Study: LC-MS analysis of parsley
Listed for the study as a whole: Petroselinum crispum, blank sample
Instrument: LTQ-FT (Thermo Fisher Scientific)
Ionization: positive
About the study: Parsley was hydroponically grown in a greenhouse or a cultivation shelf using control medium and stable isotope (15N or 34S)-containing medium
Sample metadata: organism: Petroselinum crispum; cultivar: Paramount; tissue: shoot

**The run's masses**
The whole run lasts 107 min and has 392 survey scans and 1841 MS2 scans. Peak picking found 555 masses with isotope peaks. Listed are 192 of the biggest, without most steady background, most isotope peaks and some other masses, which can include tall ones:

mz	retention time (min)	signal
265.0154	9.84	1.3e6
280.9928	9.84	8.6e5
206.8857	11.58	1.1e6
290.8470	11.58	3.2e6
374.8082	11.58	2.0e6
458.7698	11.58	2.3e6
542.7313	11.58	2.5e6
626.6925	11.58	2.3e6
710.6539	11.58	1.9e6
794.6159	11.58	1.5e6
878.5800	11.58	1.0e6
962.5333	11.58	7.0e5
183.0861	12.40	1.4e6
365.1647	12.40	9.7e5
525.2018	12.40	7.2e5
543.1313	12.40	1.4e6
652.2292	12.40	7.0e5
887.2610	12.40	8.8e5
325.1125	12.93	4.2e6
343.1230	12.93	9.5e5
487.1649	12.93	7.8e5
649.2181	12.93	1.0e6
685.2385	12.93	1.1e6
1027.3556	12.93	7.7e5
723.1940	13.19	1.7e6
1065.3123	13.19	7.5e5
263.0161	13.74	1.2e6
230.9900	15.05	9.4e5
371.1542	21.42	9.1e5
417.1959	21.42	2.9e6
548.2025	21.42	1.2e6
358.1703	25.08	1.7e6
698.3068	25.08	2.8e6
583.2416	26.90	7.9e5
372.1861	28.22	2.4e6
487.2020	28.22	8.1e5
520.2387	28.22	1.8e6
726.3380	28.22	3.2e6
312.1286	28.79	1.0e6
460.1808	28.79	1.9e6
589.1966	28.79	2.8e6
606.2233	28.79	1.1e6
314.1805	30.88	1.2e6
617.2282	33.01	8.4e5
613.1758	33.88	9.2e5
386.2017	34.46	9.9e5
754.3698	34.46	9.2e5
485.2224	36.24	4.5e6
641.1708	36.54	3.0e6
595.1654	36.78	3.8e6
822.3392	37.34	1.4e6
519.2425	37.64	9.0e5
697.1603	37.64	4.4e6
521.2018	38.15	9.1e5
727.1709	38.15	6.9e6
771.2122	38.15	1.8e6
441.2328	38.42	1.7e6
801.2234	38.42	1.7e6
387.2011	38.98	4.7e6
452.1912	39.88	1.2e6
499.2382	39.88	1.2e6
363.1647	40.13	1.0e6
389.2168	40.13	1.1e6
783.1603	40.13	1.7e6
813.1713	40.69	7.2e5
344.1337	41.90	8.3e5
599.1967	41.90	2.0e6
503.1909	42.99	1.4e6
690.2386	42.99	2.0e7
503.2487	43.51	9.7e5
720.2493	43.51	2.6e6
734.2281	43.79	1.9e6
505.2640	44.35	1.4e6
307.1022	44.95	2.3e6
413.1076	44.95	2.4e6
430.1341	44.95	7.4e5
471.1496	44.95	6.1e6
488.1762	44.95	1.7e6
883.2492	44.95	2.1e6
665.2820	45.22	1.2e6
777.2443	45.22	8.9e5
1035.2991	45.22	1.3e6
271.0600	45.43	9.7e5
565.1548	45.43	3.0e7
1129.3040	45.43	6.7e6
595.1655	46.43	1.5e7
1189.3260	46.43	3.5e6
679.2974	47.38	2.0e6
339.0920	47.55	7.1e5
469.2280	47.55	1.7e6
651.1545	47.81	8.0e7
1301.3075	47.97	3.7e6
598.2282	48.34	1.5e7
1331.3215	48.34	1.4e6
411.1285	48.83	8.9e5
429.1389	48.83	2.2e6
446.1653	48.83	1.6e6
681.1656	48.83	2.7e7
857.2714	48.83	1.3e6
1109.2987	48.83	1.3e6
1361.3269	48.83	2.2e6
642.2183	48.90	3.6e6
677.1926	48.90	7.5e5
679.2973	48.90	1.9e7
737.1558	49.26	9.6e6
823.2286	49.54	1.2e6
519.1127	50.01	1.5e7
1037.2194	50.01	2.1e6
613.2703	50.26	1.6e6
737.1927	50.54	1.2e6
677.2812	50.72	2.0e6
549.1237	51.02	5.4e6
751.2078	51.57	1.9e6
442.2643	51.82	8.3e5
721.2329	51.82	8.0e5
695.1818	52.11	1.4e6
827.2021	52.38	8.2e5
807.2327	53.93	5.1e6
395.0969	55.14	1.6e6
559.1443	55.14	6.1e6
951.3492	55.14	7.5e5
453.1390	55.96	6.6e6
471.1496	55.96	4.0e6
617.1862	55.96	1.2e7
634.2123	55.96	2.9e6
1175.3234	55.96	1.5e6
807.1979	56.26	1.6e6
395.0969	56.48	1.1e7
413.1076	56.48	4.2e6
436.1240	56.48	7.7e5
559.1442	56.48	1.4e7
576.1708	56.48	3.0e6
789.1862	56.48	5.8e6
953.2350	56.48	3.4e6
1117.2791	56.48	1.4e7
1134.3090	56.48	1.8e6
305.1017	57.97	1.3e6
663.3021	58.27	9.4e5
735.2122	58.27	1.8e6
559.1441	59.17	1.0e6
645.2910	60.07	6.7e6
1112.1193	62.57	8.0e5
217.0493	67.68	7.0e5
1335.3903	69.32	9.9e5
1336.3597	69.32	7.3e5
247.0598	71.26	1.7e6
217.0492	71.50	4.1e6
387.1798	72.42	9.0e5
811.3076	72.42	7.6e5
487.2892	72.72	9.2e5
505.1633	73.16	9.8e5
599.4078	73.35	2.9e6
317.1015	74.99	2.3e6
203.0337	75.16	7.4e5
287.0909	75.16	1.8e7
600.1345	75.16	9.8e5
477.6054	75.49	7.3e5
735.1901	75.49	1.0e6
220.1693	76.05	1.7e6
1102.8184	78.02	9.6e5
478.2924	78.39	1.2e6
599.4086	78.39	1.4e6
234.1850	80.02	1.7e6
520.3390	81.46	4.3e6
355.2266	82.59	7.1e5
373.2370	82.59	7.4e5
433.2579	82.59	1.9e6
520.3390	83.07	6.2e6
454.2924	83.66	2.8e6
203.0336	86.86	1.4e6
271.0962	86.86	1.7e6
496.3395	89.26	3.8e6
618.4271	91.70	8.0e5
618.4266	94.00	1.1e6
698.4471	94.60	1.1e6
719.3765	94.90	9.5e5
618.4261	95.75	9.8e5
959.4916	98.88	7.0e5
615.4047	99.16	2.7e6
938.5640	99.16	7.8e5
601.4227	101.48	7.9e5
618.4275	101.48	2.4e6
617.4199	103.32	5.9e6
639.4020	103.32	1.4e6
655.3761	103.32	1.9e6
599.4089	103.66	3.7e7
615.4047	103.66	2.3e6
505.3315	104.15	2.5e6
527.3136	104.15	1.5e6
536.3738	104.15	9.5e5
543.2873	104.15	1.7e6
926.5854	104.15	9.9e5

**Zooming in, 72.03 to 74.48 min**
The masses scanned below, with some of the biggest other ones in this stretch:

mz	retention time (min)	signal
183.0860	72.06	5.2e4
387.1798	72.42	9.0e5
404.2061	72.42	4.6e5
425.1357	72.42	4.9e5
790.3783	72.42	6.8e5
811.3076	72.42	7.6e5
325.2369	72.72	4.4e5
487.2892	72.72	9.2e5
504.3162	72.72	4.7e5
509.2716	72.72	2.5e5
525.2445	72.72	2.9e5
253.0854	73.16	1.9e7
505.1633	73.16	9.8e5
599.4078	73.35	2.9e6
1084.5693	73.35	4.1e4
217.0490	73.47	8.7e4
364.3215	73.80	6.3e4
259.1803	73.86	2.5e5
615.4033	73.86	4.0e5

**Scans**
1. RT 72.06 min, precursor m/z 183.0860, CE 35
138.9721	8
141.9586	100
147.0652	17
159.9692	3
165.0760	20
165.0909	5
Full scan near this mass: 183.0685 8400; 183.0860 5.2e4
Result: The ion is C6H15O6+. Some main peaks are unassigned, so the spectrum may be mixed.

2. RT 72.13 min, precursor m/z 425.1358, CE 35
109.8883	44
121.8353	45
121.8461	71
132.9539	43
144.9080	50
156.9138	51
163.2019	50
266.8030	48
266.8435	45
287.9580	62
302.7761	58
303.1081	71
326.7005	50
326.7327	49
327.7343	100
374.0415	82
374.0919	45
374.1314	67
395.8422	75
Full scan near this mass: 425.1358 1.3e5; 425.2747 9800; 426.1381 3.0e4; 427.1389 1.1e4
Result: Tentative composition C22H26KO6+. Another ion of the same compound would help confirm this. Some main peaks are unassigned, so the spectrum may be mixed.

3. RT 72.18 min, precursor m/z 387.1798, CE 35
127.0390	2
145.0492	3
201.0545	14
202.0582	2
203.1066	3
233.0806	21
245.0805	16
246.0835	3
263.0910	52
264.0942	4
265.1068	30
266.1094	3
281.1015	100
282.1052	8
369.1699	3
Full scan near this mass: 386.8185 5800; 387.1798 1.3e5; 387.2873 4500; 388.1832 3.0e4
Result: Comes out with scan 2, and together they fit one molecule, C22H26O6, as [M+K]+ there and [M+H]+ here. So this ion is probably C22H27O6+.
Annotated peaks:
m/z 201.0545 C12H9O3+
m/z 233.0806 C13H13O4+
m/z 245.0805 C14H13O4+
m/z 263.0910 C14H15O5+
m/z 265.1068 C14H17O5+
m/z 281.1015 C14H17O6+

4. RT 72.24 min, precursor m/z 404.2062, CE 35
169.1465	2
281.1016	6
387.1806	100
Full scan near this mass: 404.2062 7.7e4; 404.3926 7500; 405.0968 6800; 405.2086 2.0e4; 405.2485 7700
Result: Elutes with scan 2, and the two masses fit one molecule, C22H26O6, as [M+K]+ there and [M+NH4]+ here. So this ion is probably C22H30NO6+.
Annotated peaks:
m/z 281.1016 C14H17O6+
m/z 387.1806 C22H27O6+ (loss of NH3)
Chance of each structure for C22H26O6 [M+NH4]+:
Schisanhenol B, COc1cc2c(c(O)c1OC)-c1c(cc3c(c1OC)OCO3)CC(C)C(C)C2, p=0.17
(+)Gomisin-M2, COc1cc2c(c(OC)c1OC)-c1c(cc3c(c1O)OCO3)CC(C)C(C)C2, p=0.06
something else, p=0.77

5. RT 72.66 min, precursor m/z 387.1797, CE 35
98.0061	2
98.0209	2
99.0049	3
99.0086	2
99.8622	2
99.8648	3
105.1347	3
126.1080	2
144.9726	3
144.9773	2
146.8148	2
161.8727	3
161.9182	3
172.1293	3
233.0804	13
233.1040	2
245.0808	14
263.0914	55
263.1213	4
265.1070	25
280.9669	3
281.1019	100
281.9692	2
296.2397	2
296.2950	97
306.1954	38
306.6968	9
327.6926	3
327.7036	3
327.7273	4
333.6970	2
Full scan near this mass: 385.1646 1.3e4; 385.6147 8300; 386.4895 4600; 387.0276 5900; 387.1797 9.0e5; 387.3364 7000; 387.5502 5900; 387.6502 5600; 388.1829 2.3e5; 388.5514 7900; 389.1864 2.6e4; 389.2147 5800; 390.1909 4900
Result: This mass peaks at the same time as that of scan 2, and the two masses fit one molecule, C22H26O6, as [M+K]+ there and [M+H]+ here. The ion is then C22H27O6+.
Annotated peaks:
m/z 233.0804 C13H13O4+
m/z 245.0808 C14H13O4+
m/z 263.0914 C14H15O5+
m/z 265.1070 C14H17O5+
m/z 281.1019 C14H17O6+
Chance of each structure for C22H26O6 [M+H]+:
Cc1ccc(C2OC3COC(c4ccc(C)cc4)OC3C(C(O)CO)O2)cc1, p=0.07
Cc1ccc(COC2OC3COC(c4ccc(C)cc4)OC3C(O)C2O)cc1, p=0.03
something else, p=0.90

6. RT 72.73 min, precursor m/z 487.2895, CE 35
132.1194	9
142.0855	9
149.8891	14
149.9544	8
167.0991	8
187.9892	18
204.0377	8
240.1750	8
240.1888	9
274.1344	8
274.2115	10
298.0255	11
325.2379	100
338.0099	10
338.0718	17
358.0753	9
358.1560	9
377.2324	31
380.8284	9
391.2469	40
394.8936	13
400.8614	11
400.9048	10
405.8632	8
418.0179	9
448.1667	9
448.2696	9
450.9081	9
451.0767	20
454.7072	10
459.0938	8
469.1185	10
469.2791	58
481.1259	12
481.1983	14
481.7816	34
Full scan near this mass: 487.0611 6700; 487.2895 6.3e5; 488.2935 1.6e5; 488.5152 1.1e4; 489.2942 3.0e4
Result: Tentative composition C25H43O9+.
Annotated peaks:
m/z 325.2379 C19H33O4+
m/z 377.2324 C22H33O5+
m/z 391.2469 C23H35O5+
m/z 469.2791 C25H41O8+ (loss of H2O)

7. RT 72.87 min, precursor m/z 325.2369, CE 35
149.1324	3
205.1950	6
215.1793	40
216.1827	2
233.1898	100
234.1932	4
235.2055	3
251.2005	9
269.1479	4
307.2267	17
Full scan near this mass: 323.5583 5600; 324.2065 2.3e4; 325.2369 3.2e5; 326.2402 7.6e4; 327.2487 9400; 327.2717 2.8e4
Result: Elutes with scan 6, whose fragments include this mass, so it may be a piece formed before the scan. Without that clue: Ion C19H33O4+, likely [M+H]+ of C19H32O4; structure open. Class: Glycerolipids.
Annotated peaks:
m/z 205.1950 C15H25+
m/z 215.1793 C16H23+
m/z 233.1898 C16H25O+ (loss of C3H8O3)
m/z 251.2005 C16H27O2+ (loss of C3H6O2)
m/z 307.2267 C19H31O3+ (loss of H2O)

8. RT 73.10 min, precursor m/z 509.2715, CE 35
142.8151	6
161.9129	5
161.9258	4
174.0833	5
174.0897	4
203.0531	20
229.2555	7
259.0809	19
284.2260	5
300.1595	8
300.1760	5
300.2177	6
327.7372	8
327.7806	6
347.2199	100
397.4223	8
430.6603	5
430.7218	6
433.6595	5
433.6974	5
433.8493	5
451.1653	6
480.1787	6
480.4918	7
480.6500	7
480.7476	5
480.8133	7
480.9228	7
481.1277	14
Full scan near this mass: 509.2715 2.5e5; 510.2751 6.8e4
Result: This mass peaks at the same time as that of scan 6, and the two masses fit one molecule, C25H42O9, as [M+H]+ there and [M+Na]+ here. The ion is then C25H42NaO9+.
Annotated peaks:
m/z 203.0531 C6H12NaO6+
m/z 259.0809 C11H15O7+
m/z 347.2199 C19H32NaO4+

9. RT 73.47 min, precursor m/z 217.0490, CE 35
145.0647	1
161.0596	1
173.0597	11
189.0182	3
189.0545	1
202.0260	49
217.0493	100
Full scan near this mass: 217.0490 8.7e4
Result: Tentatively Isobergaptene, COc1cc2occc2c2oc(=O)ccc12 or a related isomer (C12H8O4, [M+H]+). Class: Coumarins and derivatives.
Annotated peaks:
m/z 173.0597 C11H9O2+ (loss of CO2)
m/z 202.0260 C11H6O4+•
m/z 217.0493 C12H9O4+ precursor

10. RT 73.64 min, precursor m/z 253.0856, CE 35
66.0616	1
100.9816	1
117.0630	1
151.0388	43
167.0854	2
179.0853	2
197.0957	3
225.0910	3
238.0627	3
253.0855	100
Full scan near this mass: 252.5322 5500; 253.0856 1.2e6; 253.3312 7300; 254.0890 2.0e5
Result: Ion C16H13O3+, likely [M+H]+ of C16H12O3; structure open.
Annotated peaks:
m/z 151.0388 C8H7O3+
m/z 167.0854 C13H11+ (loss of C3H2O3)
m/z 179.0853 C14H11+ (loss of C2H2O3)
m/z 197.0957 C14H13O+ (loss of C2O2)
m/z 225.0910 C15H13O2+ (loss of CO)
m/z 253.0855 C16H13O3+ precursor

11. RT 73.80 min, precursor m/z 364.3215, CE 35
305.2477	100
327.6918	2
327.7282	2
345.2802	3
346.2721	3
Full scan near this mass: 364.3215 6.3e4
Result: The ion is C23H42NO2+.
Annotated peaks:
m/z 305.2477 C20H33O2+ (loss of C3H9N)

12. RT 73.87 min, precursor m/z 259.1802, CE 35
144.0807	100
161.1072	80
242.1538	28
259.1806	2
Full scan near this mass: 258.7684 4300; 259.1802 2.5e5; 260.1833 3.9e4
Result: Tentatively tryptamine-C6:0, CCCCCC(=O)NCCc1c[nH]c2ccccc12 or a related isomer (C16H22N2O, [M+H]+).
Annotated peaks:
m/z 144.0807 C10H10N+
m/z 161.1072 C10H13N2+ (loss of C6H10O)
m/z 242.1538 C16H20NO+ (loss of NH3)
m/z 259.1806 C16H23N2O+ precursor

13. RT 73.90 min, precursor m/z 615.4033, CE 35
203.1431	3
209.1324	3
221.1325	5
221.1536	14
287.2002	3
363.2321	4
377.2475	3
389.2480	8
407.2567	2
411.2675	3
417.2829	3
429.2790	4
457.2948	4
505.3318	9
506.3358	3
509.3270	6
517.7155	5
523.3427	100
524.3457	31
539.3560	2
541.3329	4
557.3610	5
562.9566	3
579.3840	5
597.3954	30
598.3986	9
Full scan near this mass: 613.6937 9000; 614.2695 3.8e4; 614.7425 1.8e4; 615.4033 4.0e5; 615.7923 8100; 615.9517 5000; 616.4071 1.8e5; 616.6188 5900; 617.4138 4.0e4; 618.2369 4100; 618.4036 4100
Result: Tentative composition C40H55O5+.
Annotated peaks:
m/z 221.1325 C17H17+
m/z 221.1536 C14H21O2+
m/z 389.2480 C27H33O2+
m/z 429.2790 C30H37O2+
m/z 505.3318 C33H45O4+
m/z 509.3270 C32H45O5+
m/z 523.3427 C33H47O5+ (loss of C7H8)
m/z 557.3610 C37H49O4+ (loss of C3H6O)
m/z 579.3840 C40H51O3+ (loss of 2 H2O)
m/z 597.3954 C40H53O4+ (loss of H2O)

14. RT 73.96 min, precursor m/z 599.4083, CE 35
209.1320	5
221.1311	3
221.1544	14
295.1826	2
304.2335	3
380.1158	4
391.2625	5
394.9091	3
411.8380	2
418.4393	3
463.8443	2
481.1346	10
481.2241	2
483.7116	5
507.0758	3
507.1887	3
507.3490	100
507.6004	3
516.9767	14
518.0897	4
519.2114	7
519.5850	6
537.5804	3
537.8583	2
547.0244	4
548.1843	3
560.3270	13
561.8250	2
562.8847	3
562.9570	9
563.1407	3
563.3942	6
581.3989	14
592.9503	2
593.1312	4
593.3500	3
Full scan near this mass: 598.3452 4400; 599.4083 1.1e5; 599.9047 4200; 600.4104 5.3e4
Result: Tentative composition C40H55O4+. The call may need more than this one scan.
Annotated peaks:
m/z 209.1320 C16H17+
m/z 221.1544 C14H21O2+
m/z 391.2625 C27H35O2+
m/z 507.3490 C33H47O4+ (loss of C7H8)
m/z 581.3989 C40H53O3+ (loss of H2O)

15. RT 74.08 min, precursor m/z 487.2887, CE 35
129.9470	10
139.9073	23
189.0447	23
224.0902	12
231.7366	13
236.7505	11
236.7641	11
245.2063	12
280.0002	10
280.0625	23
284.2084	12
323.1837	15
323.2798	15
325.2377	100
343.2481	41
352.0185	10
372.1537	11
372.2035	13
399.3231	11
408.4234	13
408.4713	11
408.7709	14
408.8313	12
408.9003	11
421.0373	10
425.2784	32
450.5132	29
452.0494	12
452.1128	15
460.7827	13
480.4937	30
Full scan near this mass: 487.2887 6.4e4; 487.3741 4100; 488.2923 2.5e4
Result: Precursor loses C6H10O5 to 325.2377, C8H13NO5 to 284.2084. Formula: undetermined. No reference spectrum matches.

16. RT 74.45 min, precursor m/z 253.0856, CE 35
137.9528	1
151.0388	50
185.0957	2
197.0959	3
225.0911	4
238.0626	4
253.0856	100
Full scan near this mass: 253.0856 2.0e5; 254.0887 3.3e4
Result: Ion C16H13O3+, likely [M+H]+ of C16H12O3; structure open.
Annotated peaks:
m/z 151.0388 C8H7O3+
m/z 197.0959 C14H13O+ (loss of C2O2)
m/z 225.0911 C15H13O2+ (loss of CO)
m/z 253.0856 C16H13O3+ precursor

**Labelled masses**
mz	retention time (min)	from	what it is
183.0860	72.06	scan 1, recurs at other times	probably C6H15O6+ (the spectrum may be mixed) (perhaps background, or a peak's tail)
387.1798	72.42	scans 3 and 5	tentatively C22H27O6+, which with 404.2061, 425.1357, 790.3783 and 811.3076 fits [M+H]+ of C22H26O6
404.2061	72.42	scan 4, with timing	probably [M+NH4]+ of the molecule that gives 387.1798 (tentatively C22H26O6)
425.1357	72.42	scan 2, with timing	probably [M+K]+ of the molecule that gives 387.1798 (tentatively C22H26O6)
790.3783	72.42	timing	probably [2M+NH4]+ of the molecule that gives 387.1798 (tentatively C22H26O6)
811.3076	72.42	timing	probably [2M+K]+ of the molecule that gives 387.1798 (tentatively C22H26O6)
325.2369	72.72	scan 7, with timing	C19H33O4+, probably an in-source fragment of the molecule that gives 487.2892 (tentatively C25H42O9)
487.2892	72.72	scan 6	tentatively C25H43O9+, which with 509.2716, 504.3162, 525.2445 and 325.2369 fits [M+H]+ of C25H42O9
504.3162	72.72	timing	probably [M+NH4]+ of the molecule that gives 487.2892 (tentatively C25H42O9)
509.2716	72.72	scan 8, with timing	probably [M+Na]+ of the molecule that gives 487.2892 (tentatively C25H42O9)
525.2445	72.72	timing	probably [M+K]+ of the molecule that gives 487.2892 (tentatively C25H42O9)
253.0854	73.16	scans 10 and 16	probably C16H12O3 [M+H]+
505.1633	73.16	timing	probably [2M+H]+ of the molecule that gives 253.0854 (C16H12O3)
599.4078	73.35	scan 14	tentatively C40H55O4+
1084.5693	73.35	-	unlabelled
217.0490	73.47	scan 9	tentatively Isobergaptene or an isomer, C12H8O4 [M+H]+
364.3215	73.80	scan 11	C23H42NO2+
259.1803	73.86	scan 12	tentatively tryptamine-C6:0 or an isomer, C16H22N2O [M+H]+
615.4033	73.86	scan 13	tentatively C40H55O5+

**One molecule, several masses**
- At 72.42 min, 5 masses probably come from one molecule, C22H26O6: 387.1798 [M+H]+, 404.2061 [M+NH4]+, 425.1357 [M+K]+, 790.3783 [2M+NH4]+ and 811.3076 [2M+K]+.
- At 72.72 min, 5 masses probably come from one molecule, C25H42O9: 487.2892 [M+H]+, 509.2716 [M+Na]+, 504.3162 [M+NH4]+, 525.2445 [M+K]+ and 325.2369 fragment.
- At 73.16 min, 2 masses probably come from one molecule, C16H12O3: 253.0854 [M+H]+ and 505.1633 [2M+H]+.